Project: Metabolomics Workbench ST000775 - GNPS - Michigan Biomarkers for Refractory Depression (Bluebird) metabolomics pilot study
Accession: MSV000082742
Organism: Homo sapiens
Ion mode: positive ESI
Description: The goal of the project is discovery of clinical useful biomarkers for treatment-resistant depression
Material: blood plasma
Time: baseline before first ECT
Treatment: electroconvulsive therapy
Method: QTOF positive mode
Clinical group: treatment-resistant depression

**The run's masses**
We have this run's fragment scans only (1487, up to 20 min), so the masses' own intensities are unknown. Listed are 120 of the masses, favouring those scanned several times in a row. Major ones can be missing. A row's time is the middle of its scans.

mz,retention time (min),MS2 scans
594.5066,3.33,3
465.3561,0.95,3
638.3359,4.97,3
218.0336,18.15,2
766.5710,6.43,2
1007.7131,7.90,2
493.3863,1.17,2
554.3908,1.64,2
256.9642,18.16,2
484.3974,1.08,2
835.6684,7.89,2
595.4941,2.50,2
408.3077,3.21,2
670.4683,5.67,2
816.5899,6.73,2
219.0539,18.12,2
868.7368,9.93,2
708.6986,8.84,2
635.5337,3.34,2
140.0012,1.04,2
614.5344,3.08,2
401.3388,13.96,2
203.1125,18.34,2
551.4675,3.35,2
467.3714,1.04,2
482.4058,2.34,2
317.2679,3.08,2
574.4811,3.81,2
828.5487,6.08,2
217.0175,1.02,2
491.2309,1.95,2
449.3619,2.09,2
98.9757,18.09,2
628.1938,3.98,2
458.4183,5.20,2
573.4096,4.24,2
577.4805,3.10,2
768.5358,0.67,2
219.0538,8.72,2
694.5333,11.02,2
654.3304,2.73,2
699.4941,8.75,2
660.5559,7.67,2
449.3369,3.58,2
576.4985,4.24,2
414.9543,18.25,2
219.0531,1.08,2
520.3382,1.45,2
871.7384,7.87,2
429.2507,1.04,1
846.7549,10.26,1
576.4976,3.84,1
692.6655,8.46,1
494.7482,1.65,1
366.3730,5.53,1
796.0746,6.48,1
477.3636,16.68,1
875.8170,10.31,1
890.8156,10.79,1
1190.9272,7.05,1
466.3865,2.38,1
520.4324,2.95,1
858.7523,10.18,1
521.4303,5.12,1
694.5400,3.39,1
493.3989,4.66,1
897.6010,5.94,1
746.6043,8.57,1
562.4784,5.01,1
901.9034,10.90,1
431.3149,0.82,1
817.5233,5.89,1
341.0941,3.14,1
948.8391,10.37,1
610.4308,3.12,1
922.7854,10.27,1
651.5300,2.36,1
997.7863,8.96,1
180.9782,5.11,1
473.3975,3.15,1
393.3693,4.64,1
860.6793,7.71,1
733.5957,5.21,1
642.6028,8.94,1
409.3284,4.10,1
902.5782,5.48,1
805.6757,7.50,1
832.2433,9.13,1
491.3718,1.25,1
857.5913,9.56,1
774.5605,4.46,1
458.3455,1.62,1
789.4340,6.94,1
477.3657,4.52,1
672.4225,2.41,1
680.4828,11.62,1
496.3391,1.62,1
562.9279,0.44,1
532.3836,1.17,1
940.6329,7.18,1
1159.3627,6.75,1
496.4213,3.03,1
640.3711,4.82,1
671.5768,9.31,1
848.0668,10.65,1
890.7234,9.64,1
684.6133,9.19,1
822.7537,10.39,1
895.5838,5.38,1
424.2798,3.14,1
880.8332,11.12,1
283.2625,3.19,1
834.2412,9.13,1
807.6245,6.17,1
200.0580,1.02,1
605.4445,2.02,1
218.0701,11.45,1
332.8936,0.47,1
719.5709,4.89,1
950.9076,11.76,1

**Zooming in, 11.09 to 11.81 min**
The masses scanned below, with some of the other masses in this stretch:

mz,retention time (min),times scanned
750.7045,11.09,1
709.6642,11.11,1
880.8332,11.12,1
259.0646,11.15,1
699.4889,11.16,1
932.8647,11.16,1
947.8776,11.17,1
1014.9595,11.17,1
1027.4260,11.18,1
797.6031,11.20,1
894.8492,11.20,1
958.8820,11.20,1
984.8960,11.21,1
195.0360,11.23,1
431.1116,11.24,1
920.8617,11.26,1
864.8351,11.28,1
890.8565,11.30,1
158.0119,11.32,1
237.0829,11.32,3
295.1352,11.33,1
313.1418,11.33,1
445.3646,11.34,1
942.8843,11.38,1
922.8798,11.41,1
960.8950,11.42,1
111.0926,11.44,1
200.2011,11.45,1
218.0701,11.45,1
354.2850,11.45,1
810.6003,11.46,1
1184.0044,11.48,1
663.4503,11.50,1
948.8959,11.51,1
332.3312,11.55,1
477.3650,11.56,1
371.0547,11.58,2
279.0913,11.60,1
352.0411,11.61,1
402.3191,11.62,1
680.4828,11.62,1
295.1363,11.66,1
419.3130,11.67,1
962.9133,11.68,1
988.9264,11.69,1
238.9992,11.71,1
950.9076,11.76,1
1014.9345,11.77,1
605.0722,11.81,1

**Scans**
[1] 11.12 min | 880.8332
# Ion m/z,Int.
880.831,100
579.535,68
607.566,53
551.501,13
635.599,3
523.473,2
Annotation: Level 3: TG 52:0 | C55H106O6 | [M+NH4]+.
Annotated peaks:
  880.831 C55H110NO6+ (precursor)
  635.599 C41H79O4+
  607.566 C39H75O4+
  579.535 C37H71O4+

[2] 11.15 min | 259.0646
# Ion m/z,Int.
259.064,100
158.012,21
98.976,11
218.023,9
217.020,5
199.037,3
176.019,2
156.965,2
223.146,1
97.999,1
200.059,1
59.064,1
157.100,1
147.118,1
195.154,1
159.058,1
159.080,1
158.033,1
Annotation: Reads as iron adduct ion (FeC13H17NO+).

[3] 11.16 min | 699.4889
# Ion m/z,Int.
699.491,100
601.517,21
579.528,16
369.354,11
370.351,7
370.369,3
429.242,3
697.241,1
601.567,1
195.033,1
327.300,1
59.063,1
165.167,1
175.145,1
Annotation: Probably PA 34:0, C37H73O8P, as [M+Na]+.
Annotated peaks:
  699.491 C37H73NaO8P+ (precursor)
  601.517 C37H70NaO4+ loss of H3PO4
  429.242 C20H39NaO6P+
  369.354 C27H45+

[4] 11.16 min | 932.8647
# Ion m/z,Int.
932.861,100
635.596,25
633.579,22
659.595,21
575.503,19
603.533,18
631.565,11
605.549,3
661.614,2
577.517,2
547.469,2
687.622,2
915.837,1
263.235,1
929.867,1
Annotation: [M+NH4]+ of TG 56:2, C59H110O6 (rule-based lipid annotation). Sum composition; the individual chains are not resolved.
Annotated peaks:
  932.861 C59H114NO6+ (precursor)
  915.837 C59H111O6+ loss of NH3
  661.614 C43H81O4+
  635.596 C41H79O4+
  633.579 C41H77O4+
  631.565 C41H75O4+
  605.549 C39H73O4+
  603.533 C39H71O4+
  575.503 C37H67O4+

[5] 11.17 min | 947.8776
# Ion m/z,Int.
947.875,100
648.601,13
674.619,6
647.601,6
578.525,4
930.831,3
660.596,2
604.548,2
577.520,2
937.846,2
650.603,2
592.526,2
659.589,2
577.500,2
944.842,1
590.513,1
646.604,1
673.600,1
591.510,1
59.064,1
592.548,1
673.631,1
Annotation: Tentative composition C60H116NO6+. The selected precursor is its M+1 isotope peak.

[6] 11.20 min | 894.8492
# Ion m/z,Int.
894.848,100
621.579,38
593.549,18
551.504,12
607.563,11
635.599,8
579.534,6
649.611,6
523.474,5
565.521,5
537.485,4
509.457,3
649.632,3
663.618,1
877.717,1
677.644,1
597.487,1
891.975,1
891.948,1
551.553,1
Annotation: Level 3: TG 53:0 | C56H108O6 | [M+NH4]+. Sum composition; the individual chains are not resolved.
Annotated peaks:
  894.848 C56H112NO6+ (precursor)
  649.611 C42H81O4+
  635.599 C41H79O4+
  593.549 C38H73O4+
  579.534 C37H71O4+
  565.521 C36H69O4+
  551.504 C35H67O4+
  523.474 C33H63O4+
  509.457 C32H61O4+

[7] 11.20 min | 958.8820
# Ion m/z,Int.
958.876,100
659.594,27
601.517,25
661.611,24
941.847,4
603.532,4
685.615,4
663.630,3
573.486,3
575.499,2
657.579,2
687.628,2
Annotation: Level 3: TG 58:3 | C61H112O6 | [M+NH4]+. Sum composition; the individual chains are not resolved.
Annotated peaks:
  958.876 C61H116NO6+ (precursor)
  687.628 C45H83O4+
  685.615 C45H81O4+
  663.630 C43H83O4+
  661.611 C43H81O4+
  657.579 C43H77O4+
  573.486 C37H65O4+

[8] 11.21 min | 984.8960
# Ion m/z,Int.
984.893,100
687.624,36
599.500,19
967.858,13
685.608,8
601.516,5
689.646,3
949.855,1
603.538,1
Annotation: Formula only (level 4): ion C63H118NO6+; adduct uncertain.
Annotated peaks:
  984.893 C63H118NO6+ (precursor)
  949.855 C63H113O5+ loss of H2O + NH3
  689.646 C45H85O4+

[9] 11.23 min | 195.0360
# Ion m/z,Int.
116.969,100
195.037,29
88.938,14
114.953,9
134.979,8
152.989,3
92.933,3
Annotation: Likely inorganic or metal-containing ion.

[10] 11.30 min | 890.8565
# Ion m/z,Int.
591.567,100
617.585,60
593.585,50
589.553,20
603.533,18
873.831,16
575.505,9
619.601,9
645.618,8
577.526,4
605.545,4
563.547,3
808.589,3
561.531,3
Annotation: Composition C57H112NO5+; not identified further. Likely class: Glycerolipids.
Annotated peaks:
  873.831 C57H109O5+ loss of NH3
  645.618 C43H81O3+
  619.601 C41H79O3+
  617.585 C41H77O3+
  593.585 C39H77O3+
  589.553 C39H73O3+

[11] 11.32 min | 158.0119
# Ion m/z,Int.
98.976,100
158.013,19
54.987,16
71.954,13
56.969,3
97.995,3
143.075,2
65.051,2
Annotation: Likely inorganic or metal-containing ion.

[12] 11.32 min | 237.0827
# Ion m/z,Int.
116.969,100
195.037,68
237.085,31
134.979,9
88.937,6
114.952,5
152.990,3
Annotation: Likely inorganic or metal-containing ion.

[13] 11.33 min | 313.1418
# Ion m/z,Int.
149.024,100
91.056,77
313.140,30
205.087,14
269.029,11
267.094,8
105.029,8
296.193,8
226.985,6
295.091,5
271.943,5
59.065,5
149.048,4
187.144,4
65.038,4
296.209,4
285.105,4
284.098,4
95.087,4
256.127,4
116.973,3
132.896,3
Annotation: Tentative composition C19H21O4+. This spectrum alone may not be enough to confirm it.
Annotated peaks:
  205.087 C12H13O3+ loss of C7H8O
  149.024 C8H5O3+ loss of C11H16O
Possible structures for C19H20O4 [M+H]+ (probability):
  40% Benzyl butyl phthalate, CCCCOC(=O)c1ccccc1C(=O)OCc1ccccc1
  60% not listed

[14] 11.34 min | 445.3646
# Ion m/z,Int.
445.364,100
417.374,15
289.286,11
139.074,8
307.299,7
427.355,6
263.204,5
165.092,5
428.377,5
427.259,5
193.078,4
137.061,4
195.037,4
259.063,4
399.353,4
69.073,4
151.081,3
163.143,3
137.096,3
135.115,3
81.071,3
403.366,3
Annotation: Mass differences fit H2O to 427.355, CO to 417.374. Low-mass fragments fit 81.071 C6H9+.

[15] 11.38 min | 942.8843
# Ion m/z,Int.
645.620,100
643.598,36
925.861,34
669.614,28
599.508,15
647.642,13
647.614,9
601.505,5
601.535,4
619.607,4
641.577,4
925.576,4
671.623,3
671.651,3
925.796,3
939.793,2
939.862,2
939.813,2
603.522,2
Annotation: Tentative composition C61H116NO5+. Another ion of the same compound would help confirm this.
Annotated peaks:
  925.861 C61H113O5+ loss of NH3
  645.620 C43H81O3+
  619.607 C41H79O3+

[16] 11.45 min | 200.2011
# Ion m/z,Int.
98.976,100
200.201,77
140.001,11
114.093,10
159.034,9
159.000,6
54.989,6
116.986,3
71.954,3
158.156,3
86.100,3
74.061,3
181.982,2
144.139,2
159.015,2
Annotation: Tentative composition C12H26NO+. This spectrum alone may not be enough to confirm it. Much of the strong signal is not assigned to this ion.

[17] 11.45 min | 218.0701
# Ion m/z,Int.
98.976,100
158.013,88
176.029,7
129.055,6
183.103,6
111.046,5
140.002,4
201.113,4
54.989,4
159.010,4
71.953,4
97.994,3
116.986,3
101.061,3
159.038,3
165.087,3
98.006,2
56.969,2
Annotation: Reads as calcium adduct ion (CaC7H16NO4+).

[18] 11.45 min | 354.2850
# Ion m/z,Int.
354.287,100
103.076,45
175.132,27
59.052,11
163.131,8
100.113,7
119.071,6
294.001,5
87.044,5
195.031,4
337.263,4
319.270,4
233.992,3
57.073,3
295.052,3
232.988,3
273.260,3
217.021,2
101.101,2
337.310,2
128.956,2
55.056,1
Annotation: Low-mass fragments fit 119.071 C5H11O3+, 100.113 C6H14N+, 87.044 C4H7O2+.

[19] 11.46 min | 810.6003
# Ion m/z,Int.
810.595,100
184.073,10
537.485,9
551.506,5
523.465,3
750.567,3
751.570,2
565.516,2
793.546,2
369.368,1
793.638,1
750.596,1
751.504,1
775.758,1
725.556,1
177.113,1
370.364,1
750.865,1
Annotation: [M+H]+ of PC 38:4, C46H84NO8P (rule-based lipid annotation).
Annotated peaks:
  810.595 C46H85NO8P+ (precursor)
  751.570 C44H80O7P+ loss of C2H5NO
  551.506 C35H67O4+
  184.073 C5H15NO4P+

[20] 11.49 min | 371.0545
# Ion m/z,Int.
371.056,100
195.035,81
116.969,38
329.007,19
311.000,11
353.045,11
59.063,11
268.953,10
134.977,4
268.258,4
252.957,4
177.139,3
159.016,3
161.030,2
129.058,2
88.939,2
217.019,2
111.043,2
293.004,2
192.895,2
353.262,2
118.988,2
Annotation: Likely metal adduct ion.

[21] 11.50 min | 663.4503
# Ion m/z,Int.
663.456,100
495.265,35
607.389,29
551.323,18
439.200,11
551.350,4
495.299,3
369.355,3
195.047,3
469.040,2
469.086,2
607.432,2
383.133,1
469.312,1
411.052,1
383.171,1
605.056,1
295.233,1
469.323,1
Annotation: Tentative composition C42H64O4P+. This spectrum alone may not be enough to confirm it.
Annotated peaks:
  663.456 C42H64O4P+ (precursor)
  607.432 C39H60O3P+ loss of C3H4O
  607.389 C38H56O4P+ loss of C4H8
  495.265 C30H40O4P+ loss of C12H24
  369.355 C27H45+
Possible structures for C42H63O4P [M+H]+ (probability):
  28% Tris(2,4-di-tert-butylphenyl)phosphate, CC(C)(C)c1ccc(OP(=O)(Oc2ccc(C(C)(C)C)cc2C(C)(C)C)Oc2ccc(C(C)(C)C)cc2C(C)(C)C)c(C(C)(C)C)c1
  72% not listed

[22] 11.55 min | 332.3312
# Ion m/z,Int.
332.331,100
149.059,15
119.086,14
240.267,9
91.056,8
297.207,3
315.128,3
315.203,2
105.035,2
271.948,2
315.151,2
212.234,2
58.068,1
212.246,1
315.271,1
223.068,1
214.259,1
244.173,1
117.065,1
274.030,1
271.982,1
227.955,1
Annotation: Tentative composition C23H42N+. This spectrum alone may not be enough to confirm it.

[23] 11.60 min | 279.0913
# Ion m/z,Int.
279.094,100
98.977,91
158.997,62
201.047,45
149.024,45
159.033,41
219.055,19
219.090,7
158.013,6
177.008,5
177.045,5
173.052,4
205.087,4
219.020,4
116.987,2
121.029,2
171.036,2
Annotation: Likely metal adduct ion.

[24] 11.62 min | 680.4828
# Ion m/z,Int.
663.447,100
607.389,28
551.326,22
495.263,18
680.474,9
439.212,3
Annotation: Composition C42H67NO4P+; not identified further.

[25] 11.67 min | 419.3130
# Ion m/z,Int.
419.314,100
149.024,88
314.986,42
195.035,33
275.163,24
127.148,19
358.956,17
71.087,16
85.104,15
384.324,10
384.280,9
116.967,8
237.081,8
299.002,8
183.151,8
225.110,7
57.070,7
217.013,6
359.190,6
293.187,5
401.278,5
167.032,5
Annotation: [M+H]+ of C26H42O4; probably Diisononyl phthalate, CC(C)CCCCCCOC(=O)c1ccccc1C(=O)OCCCCCCC(C)C or a near isomer.

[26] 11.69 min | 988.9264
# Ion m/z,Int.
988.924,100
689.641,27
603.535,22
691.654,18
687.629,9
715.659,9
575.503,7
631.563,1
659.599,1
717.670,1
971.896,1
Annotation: Composition C63H122NO6+; not identified further. Likely class: Glycerolipids.
Annotated peaks:
  988.924 C63H122NO6+ (precursor)
  715.659 C47H87O4+
  687.629 C45H83O4+
  603.535 C39H71O4+
  575.503 C37H67O4+

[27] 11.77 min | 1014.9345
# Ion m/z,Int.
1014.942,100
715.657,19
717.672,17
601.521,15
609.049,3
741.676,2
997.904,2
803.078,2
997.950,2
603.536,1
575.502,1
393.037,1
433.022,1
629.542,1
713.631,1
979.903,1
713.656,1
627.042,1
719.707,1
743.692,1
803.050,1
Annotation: Tentative composition C65H124NO6+.

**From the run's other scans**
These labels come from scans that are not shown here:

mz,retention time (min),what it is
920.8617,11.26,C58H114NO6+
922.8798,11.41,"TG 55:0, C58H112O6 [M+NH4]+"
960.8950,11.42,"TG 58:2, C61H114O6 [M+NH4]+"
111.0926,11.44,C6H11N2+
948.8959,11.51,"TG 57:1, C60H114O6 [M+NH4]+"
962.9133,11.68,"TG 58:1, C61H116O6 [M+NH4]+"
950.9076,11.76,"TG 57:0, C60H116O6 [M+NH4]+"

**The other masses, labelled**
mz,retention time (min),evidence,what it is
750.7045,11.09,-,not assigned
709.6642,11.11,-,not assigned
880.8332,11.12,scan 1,"TG 52:0, C55H106O6 [M+NH4]+"
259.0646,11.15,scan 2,probably an iron adduct ion
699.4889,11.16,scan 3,"likely PA 34:0, C37H73O8P [M+Na]+"
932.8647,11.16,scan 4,"TG 56:2, C59H110O6 [M+NH4]+"
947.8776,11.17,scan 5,perhaps an isotope peak of C60H116NO6+
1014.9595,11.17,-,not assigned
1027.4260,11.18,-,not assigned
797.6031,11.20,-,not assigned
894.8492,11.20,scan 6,"TG 53:0, C56H108O6 [M+NH4]+"
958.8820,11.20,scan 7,"TG 58:3, C61H112O6 [M+NH4]+"
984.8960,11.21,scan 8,C63H118NO6+
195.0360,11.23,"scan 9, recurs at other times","probably an inorganic or metal-containing ion (perhaps background, or a peak's tail)"
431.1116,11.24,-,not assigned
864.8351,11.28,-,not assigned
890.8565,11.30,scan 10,C57H112NO5+
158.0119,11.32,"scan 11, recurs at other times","probably an inorganic or metal-containing ion (perhaps background, or a peak's tail)"
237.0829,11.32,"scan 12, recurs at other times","probably an inorganic or metal-containing ion (perhaps background, or a peak's tail)"
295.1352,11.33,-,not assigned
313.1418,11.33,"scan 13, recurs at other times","tentatively C19H21O4+ (perhaps background, or a peak's tail)"
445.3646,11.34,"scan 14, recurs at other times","not assigned (perhaps background, or a peak's tail)"
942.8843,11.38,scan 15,tentatively C61H116NO5+
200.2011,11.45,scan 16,tentatively C12H26NO+ (the spectrum may be mixed)
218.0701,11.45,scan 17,probably a calcium adduct ion
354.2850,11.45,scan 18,not assigned
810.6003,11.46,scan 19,"PC 38:4, C46H84NO8P [M+H]+"
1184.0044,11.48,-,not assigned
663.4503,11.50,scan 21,tentatively C42H64O4P+
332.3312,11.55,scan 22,tentatively C23H42N+
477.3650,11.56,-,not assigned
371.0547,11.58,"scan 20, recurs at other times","probably a metal adduct ion (perhaps background, or a peak's tail)"
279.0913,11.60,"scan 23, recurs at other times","probably a metal adduct ion (perhaps background, or a peak's tail)"
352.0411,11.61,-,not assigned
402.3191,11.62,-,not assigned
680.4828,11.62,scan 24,probably C42H67NO4P+
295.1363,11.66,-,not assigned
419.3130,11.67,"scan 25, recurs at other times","likely Diisononyl phthalate or an isomer, C26H42O4 [M+H]+, usually a lab contaminant (perhaps background, or a peak's tail)"
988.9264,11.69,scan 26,C63H122NO6+
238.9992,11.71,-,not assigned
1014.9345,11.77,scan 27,tentatively C65H124NO6+
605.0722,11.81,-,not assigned